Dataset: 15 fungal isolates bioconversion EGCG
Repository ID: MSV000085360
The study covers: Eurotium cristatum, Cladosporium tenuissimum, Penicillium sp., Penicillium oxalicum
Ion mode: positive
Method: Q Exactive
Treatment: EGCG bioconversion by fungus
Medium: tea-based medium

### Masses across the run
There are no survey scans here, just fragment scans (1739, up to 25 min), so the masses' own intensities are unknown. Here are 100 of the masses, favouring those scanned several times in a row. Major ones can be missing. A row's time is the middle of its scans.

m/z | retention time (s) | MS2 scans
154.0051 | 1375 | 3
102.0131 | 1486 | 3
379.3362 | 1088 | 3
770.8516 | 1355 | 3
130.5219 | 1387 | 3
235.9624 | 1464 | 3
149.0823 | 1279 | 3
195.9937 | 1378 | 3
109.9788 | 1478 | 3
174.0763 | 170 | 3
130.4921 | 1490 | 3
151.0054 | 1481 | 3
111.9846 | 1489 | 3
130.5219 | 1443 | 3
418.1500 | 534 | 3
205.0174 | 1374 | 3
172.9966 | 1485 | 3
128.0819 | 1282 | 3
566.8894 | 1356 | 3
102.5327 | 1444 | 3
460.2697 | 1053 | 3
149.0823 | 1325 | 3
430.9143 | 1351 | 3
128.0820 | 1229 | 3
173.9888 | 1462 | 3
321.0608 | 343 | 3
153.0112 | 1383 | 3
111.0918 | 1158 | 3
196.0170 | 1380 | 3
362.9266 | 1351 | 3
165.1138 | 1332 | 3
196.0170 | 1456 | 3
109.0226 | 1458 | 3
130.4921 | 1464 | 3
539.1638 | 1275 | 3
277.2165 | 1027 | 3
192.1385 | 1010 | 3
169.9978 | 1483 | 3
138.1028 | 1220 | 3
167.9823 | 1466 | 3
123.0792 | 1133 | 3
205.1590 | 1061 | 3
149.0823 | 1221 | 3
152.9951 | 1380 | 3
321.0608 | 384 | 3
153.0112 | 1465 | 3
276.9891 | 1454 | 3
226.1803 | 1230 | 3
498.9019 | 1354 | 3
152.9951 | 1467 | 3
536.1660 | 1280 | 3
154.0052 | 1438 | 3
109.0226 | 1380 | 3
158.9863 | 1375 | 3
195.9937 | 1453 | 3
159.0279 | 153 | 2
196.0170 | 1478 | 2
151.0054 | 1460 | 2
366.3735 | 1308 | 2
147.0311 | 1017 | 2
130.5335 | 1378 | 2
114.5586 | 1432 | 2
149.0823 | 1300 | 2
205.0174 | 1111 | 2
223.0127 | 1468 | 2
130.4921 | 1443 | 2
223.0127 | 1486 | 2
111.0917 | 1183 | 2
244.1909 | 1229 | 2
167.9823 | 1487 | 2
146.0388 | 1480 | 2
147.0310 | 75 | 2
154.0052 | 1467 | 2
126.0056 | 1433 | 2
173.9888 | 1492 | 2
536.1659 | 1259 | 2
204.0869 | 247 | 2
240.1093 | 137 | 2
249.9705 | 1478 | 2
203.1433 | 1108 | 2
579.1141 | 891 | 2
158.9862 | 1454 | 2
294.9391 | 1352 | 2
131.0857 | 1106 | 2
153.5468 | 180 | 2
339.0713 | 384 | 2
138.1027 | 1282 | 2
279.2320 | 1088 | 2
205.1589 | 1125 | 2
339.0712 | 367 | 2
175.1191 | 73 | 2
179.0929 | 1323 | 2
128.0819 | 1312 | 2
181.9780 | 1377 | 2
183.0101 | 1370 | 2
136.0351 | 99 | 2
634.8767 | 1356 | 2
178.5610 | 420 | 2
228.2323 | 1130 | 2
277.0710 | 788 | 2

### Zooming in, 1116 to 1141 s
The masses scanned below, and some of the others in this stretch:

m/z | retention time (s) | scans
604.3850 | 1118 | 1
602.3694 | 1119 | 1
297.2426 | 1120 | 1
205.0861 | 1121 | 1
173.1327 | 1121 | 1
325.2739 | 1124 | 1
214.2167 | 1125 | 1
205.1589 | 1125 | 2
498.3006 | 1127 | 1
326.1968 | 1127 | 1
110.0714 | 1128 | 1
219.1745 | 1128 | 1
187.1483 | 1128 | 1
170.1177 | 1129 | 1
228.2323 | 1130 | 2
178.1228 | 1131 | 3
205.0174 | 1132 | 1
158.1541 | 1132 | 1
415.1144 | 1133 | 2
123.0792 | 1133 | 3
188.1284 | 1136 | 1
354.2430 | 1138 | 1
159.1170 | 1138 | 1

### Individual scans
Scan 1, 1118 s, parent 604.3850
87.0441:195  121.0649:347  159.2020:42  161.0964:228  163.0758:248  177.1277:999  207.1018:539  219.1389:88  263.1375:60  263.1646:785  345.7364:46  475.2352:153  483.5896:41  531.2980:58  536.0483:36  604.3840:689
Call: Likely Cc1cc(CCC(=O)OCCOCCOCCOC(=O)CCc2cc(C)c(O)c(C(C)(C)C)c2)cc(C(C)(C)C)c1O (C34H50O8, [M+NH4]+). Estimated probability 0.83. Class: Benzene and substituted derivatives.
Annotated peaks:
m/z 87.0441 C4H7O2+
m/z 121.0649 C8H9O+
m/z 161.0964 C11H13O+
m/z 163.0758 C10H11O2+
m/z 177.1277 C12H17O+ (piece *Cc1cc(C)c(O)c(C(C)(C)C)c1)
m/z 207.1018 C12H15O3+
m/z 219.1389 C14H19O2+ (piece *C(=O)CCc1cc(C)c(O)c(C(C)(C)C)c1)
m/z 263.1646 C16H23O3+ (piece *CCOC(=O)CCc1cc(C)c(O)c(C(C)(C)C)c1)
m/z 531.2980 C30H43O8+ (loss of C4H11N)
m/z 604.3840 C34H54NO8+ precursor
Ranked candidates for C34H50O8 [M+NH4]+:
0.83 Cc1cc(CCC(=O)OCCOCCOCCOC(=O)CCc2cc(C)c(O)c(C(C)(C)C)c2)cc(C(C)(C)C)c1O
0.17 none of these

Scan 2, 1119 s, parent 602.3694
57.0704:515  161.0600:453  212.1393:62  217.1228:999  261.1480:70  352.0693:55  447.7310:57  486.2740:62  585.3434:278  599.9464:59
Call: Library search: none. Formula: undetermined. Neutral losses: NH3 to 585.3434. By mass alone: 57.0704 C4H9+.

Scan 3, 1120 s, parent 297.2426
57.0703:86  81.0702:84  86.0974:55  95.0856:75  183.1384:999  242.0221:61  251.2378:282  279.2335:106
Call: Ion formula C18H33O3+; adduct and structure open. Estimated probability 1.00.
Annotated peaks:
m/z 57.0703 C4H9+
m/z 81.0702 C6H9+
m/z 95.0856 C7H11+
m/z 183.1384 C11H19O2+
m/z 251.2378 C17H31O+ (loss of CH2O2)
m/z 279.2335 C18H31O2+ (loss of H2O)

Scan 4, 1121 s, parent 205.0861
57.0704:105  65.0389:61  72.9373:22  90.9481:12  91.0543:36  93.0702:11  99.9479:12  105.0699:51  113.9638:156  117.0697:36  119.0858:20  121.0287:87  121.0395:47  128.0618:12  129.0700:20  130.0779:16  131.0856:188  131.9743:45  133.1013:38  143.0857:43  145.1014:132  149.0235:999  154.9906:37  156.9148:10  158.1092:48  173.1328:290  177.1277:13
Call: Ion formula C12H13O3+; adduct and structure open. Estimated probability 1.00. Class: Benzene and substituted derivatives.
Annotated peaks:
m/z 57.0704 C4H9+
m/z 65.0389 C5H5+
m/z 105.0699 C8H9+
m/z 121.0287 C7H5O2+ (loss of C5H8O)
m/z 131.0856 C10H11+ (loss of C2H2O3)
m/z 143.0857 C11H11+ (loss of CH2O3)
m/z 149.0235 C8H5O3+ (loss of C4H8)
Ranked candidates for C12H14O4 [M+H-H2O]+:
0.10 Monobutyl phthalate, CCCCOC(=O)c1ccccc1C(=O)O
0.05 Diethyl phthalate, CCOC(=O)c1ccccc1C(=O)OCC
0.85 none of these

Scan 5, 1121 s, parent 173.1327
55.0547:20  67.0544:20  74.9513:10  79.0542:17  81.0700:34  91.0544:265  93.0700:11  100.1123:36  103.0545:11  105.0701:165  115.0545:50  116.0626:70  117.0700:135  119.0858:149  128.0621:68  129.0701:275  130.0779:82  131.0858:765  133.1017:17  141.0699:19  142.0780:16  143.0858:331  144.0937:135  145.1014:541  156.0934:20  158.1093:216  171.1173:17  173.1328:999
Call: Ion formula C13H17+; adduct and structure open. Estimated probability 1.00.
Annotated peaks:
m/z 81.0700 C6H9+ (loss of C7H8)
m/z 91.0544 C7H7+ (loss of C6H10)
m/z 105.0701 C8H9+ (loss of C5H8)
m/z 115.0545 C9H7+ (loss of C4H10)
m/z 117.0700 C9H9+ (loss of C4H8)
m/z 119.0858 C9H11+ (loss of C4H6)
m/z 129.0701 C10H9+ (loss of C3H8)
m/z 130.0779 C10H10+•
m/z 131.0858 C10H11+ (loss of C3H6)
m/z 143.0858 C11H11+ (loss of C2H6)
m/z 144.0937 C11H12+•
m/z 145.1014 C11H13+ (loss of C2H4)
m/z 158.1093 C12H14+•
m/z 173.1328 C13H17+ precursor

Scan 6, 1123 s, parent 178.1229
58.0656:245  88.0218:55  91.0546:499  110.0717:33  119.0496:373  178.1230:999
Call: Ion formula C11H16NO+; adduct and structure open. Estimated probability 1.00.
Annotated peaks:
m/z 58.0656 C3H8N+
m/z 91.0546 C7H7+ (loss of C4H9NO)
m/z 119.0496 C8H7O+ (loss of C3H9N)
m/z 178.1230 C11H16NO+ precursor
Ranked candidates for C11H16NO [M]+:
0.45 trimethyl(phenacyl)azanium, C[N+](C)(C)CC(=O)c1ccccc1
0.07 (4-formylphenyl)methyl-trimethylazanium, C[N+](C)(C)Cc1ccc(C=O)cc1
0.04 trimethyl-(2-oxo-1-phenylethyl)azanium, C[N+](C)(C)C(C=O)c1ccccc1
0.44 none of these

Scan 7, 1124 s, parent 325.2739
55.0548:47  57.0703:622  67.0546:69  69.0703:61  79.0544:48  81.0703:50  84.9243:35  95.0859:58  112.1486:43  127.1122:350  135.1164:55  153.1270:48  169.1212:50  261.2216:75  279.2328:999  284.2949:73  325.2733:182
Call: Tentative composition C20H37O3+. Estimated probability 0.83.
Annotated peaks:
m/z 55.0548 C4H7+
m/z 57.0703 C4H9+
m/z 67.0546 C5H7+
m/z 69.0703 C5H9+
m/z 79.0544 C6H7+
m/z 81.0703 C6H9+
m/z 95.0859 C7H11+
m/z 127.1122 C8H15O+
m/z 135.1164 C10H15+
m/z 153.1270 C10H17O+
m/z 261.2216 C18H29O+
m/z 279.2328 C18H31O2+ (loss of C2H6O)
m/z 325.2733 C20H37O3+ precursor

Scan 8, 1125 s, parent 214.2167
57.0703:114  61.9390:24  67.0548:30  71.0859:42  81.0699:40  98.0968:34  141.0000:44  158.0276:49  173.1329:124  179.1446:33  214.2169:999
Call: Tentative composition C13H28NO+. This spectrum alone may not be enough to confirm it.

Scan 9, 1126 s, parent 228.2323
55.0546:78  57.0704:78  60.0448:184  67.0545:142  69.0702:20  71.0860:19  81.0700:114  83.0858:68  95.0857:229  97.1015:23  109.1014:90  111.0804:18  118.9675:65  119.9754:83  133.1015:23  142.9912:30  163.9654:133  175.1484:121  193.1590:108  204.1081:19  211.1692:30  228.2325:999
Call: Ion C14H30NO+, likely [M+H]+ of C14H29NO; structure open. Estimated probability 0.84.
Annotated peaks:
m/z 55.0546 C4H7+
m/z 57.0704 C4H9+
m/z 60.0448 C2H6NO+
m/z 67.0545 C5H7+
m/z 69.0702 C5H9+
m/z 71.0860 C5H11+
m/z 81.0700 C6H9+
m/z 83.0858 C6H11+
m/z 95.0857 C7H11+
m/z 97.1015 C7H13+
m/z 109.1014 C8H13+
m/z 111.0804 C7H11O+
m/z 228.2325 C14H30NO+ precursor
Ranked candidates for C14H29NO [M+H]+:
0.15 Tetradecanamide, CCCCCCCCCCCCCC(N)=O
0.07 N-dodecylacetamide, CCCCCCCCCCCCNC(C)=O
0.78 none of these

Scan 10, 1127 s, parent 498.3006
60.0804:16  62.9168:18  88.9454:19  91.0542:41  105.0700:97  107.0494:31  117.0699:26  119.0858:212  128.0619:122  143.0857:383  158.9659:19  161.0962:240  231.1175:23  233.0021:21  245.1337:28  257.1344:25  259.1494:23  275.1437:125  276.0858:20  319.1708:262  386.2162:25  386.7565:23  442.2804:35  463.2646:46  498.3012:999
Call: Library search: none. Ranked ion formulas (unconfirmed): C33H40NO3+, score 0.80. If C33H40NO3+: assigned ions: 463.2646 C33H35O2+, 319.1708 C22H23O2+, 275.1437 C20H19O+, 259.1494 C20H19+, 245.1337 C19H17+, 231.1175 C18H15+, 161.0962 C11H13O+, 143.0857 C11H11+, 119.0858 C9H11+, 117.0699 C9H9+, 107.0494 C7H7O+, 105.0700 C8H9+, 91.0542 C7H7+, 60.0804 C3H10N+. Neutral losses: H2O + NH3 to 463.2646.

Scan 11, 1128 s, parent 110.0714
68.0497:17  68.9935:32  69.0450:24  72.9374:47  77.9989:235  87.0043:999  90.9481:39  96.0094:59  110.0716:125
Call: Tentative composition C5H8N3+. This spectrum alone may not be enough to confirm it. Much of the strong signal is not assigned to this ion.

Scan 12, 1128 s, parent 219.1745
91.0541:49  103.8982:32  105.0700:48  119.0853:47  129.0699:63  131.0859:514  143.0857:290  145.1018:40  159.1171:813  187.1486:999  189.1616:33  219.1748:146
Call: Ion formula C15H23O+; adduct and structure open. Estimated probability 1.00.
Annotated peaks:
m/z 91.0541 C7H7+
m/z 105.0700 C8H9+
m/z 119.0853 C9H11+
m/z 131.0859 C10H11+ (loss of C5H12O)
m/z 159.1171 C12H15+ (loss of C3H8O)
m/z 187.1486 C14H19+ (loss of CH4O)
m/z 219.1748 C15H23O+ precursor

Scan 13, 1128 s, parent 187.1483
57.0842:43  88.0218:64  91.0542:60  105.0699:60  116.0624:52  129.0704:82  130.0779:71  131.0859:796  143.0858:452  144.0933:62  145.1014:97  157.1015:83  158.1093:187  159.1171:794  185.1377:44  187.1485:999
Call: Ion formula C14H19+; adduct and structure open. Estimated probability 0.99.
Annotated peaks:
m/z 91.0542 C7H7+ (loss of C7H12)
m/z 105.0699 C8H9+ (loss of C6H10)
m/z 129.0704 C10H9+ (loss of C4H10)
m/z 131.0859 C10H11+ (loss of C4H8)
m/z 143.0858 C11H11+ (loss of C3H8)
m/z 145.1014 C11H13+ (loss of C3H6)
m/z 157.1015 C12H13+ (loss of C2H6)
m/z 158.1093 C12H14+•
m/z 159.1171 C12H15+ (loss of C2H4)
m/z 187.1485 C14H19+ precursor

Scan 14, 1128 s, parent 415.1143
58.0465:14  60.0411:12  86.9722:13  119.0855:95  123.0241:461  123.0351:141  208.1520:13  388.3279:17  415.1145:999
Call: Ion C26H17F2O3+, likely [M+H]+ of C26H16F2O3; structure open. Estimated probability 0.81. Class: Benzene and substituted derivatives.
Ranked candidates for C26H16F2O3 [M+H]+:
0.49 O=C(c1ccc(F)cc1)c1ccc(Oc2ccc(C(=O)c3ccc(F)cc3)cc2)cc1
0.05 O=C(c1ccc(Oc2ccc(C(=O)c3cccc(F)c3)cc2)cc1)c1cccc(F)c1
0.46 none of these

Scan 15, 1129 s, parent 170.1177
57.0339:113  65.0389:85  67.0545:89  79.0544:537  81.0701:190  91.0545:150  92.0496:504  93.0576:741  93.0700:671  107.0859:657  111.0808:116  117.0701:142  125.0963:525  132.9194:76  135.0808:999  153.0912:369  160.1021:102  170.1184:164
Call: Ion formula C9H16NO2+; adduct and structure open. Estimated probability 0.96.
Annotated peaks:
m/z 57.0339 C3H5O+
m/z 65.0389 C5H5+
m/z 67.0545 C5H7+
m/z 79.0544 C6H7+ (loss of C3H9NO2)
m/z 81.0701 C6H9+ (loss of C3H7NO2)
m/z 91.0545 C7H7+
m/z 92.0496 C6H6N+
m/z 93.0576 C6H7N+•
m/z 93.0700 C7H9+ (loss of C2H7NO2)
m/z 107.0859 C8H11+ (loss of CH5NO2)
m/z 111.0808 C7H11O+ (loss of C2H5NO)
m/z 117.0701 C9H9+ (loss of 2 H2O + NH3)
m/z 125.0963 C8H13O+ (loss of CH3NO)
m/z 135.0808 C9H11O+ (loss of H2O + NH3)
m/z 153.0912 C9H13O2+ (loss of NH3)
m/z 170.1184 C9H16NO2+ precursor

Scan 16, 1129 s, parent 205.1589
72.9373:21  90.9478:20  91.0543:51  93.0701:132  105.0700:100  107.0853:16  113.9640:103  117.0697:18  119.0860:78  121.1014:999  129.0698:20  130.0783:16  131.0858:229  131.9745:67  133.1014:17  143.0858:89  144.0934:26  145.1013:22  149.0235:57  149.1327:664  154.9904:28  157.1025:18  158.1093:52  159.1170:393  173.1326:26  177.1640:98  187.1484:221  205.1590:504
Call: Ion formula C14H21O+; adduct and structure open. Estimated probability 1.00.
Annotated peaks:
m/z 91.0543 C7H7+
m/z 93.0701 C7H9+
m/z 105.0700 C8H9+
m/z 119.0860 C9H11+ (loss of C5H10O)
m/z 121.1014 C9H13+ (loss of C5H8O)
m/z 131.0858 C10H11+ (loss of C4H10O)
m/z 143.0858 C11H11+
m/z 149.1327 C11H17+ (loss of C3H4O)
m/z 159.1170 C12H15+ (loss of C2H6O)
m/z 177.1640 C13H21+ (loss of CO)
m/z 187.1484 C14H19+ (loss of H2O)
m/z 205.1590 C14H21O+ precursor

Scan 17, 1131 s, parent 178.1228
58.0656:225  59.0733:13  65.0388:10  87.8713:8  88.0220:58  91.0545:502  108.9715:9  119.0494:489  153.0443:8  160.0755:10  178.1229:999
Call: Ion formula C11H16NO+; adduct and structure open. Estimated probability 1.00.
Annotated peaks:
m/z 58.0656 C3H8N+
m/z 91.0545 C7H7+ (loss of C4H9NO)
m/z 119.0494 C8H7O+ (loss of C3H9N)
m/z 178.1229 C11H16NO+ precursor
Ranked candidates for C11H16NO [M]+:
0.18 (3-formylphenyl)methyl-trimethylazanium, C[N+](C)(C)Cc1cccc(C=O)c1
0.18 (2-formylphenyl)methyl-trimethylazanium, C[N+](C)(C)Cc1ccccc1C=O
0.16 trimethyl(phenacyl)azanium, C[N+](C)(C)CC(=O)c1ccccc1
0.04 (4-formylphenyl)methyl-trimethylazanium, C[N+](C)(C)Cc1ccc(C=O)cc1
0.44 none of these

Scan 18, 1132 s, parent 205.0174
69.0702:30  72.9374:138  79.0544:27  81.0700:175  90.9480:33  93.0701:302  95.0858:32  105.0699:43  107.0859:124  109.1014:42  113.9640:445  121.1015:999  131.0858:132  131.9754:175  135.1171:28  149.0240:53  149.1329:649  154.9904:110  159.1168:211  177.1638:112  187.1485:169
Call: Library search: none. Formula: undetermined. By mass alone: 81.0700 C6H9+.

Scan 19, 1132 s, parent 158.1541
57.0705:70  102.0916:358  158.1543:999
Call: Ion C9H20NO+, likely [M+H]+ of C9H19NO; structure open. Estimated probability 0.98.
Annotated peaks:
m/z 57.0705 C4H9+
m/z 102.0916 C5H12NO+ (loss of C4H8)
m/z 158.1543 C9H20NO+ precursor

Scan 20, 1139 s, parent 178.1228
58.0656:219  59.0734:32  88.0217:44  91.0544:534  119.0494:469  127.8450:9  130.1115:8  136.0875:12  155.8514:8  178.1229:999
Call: Ion formula C11H16NO+; adduct and structure open. Estimated probability 1.00.
Annotated peaks:
m/z 58.0656 C3H8N+
m/z 91.0544 C7H7+ (loss of C4H9NO)
m/z 119.0494 C8H7O+ (loss of C3H9N)
m/z 178.1229 C11H16NO+ precursor
Ranked candidates for C11H16NO [M]+:
0.18 (3-formylphenyl)methyl-trimethylazanium, C[N+](C)(C)Cc1cccc(C=O)c1
0.18 (2-formylphenyl)methyl-trimethylazanium, C[N+](C)(C)Cc1ccccc1C=O
0.16 trimethyl(phenacyl)azanium, C[N+](C)(C)CC(=O)c1ccccc1
0.04 (4-formylphenyl)methyl-trimethylazanium, C[N+](C)(C)Cc1ccc(C=O)cc1
0.44 none of these

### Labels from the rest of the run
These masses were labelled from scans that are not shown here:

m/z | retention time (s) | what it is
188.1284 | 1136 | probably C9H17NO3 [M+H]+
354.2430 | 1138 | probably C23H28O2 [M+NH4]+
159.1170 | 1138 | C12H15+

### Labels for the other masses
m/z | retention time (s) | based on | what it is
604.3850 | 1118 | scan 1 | likely Cc1cc(CCC(=O)OCCOCCOCCOC(=O)CCc2cc(C)c(O)c(C(C)(C)C)c2)cc(C(C)(C)C)c1O, C34H50O8 [M+NH4]+, usually a lab contaminant
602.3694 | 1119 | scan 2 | unknown
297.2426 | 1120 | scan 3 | C18H33O3+
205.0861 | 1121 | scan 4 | C12H13O3+
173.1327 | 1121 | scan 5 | C13H17+
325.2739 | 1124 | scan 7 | tentatively C20H37O3+
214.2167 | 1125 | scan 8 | tentatively C13H28NO+
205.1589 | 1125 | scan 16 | C14H21O+
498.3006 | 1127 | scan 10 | unknown
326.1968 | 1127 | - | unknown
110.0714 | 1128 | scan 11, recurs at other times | tentatively C5H8N3+ (the spectrum may be mixed) (perhaps background, or a peak's tail)
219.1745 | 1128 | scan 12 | C15H23O+
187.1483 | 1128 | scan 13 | C14H19+
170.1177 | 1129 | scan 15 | C9H16NO2+
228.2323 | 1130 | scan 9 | probably C14H29NO [M+H]+
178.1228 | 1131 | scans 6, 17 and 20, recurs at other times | C11H16NO+ (perhaps background, or a peak's tail)
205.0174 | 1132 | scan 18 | unknown
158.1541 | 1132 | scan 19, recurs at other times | probably C9H19NO [M+H]+ (perhaps background, or a peak's tail)
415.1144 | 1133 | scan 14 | probably C26H16F2O3 [M+H]+
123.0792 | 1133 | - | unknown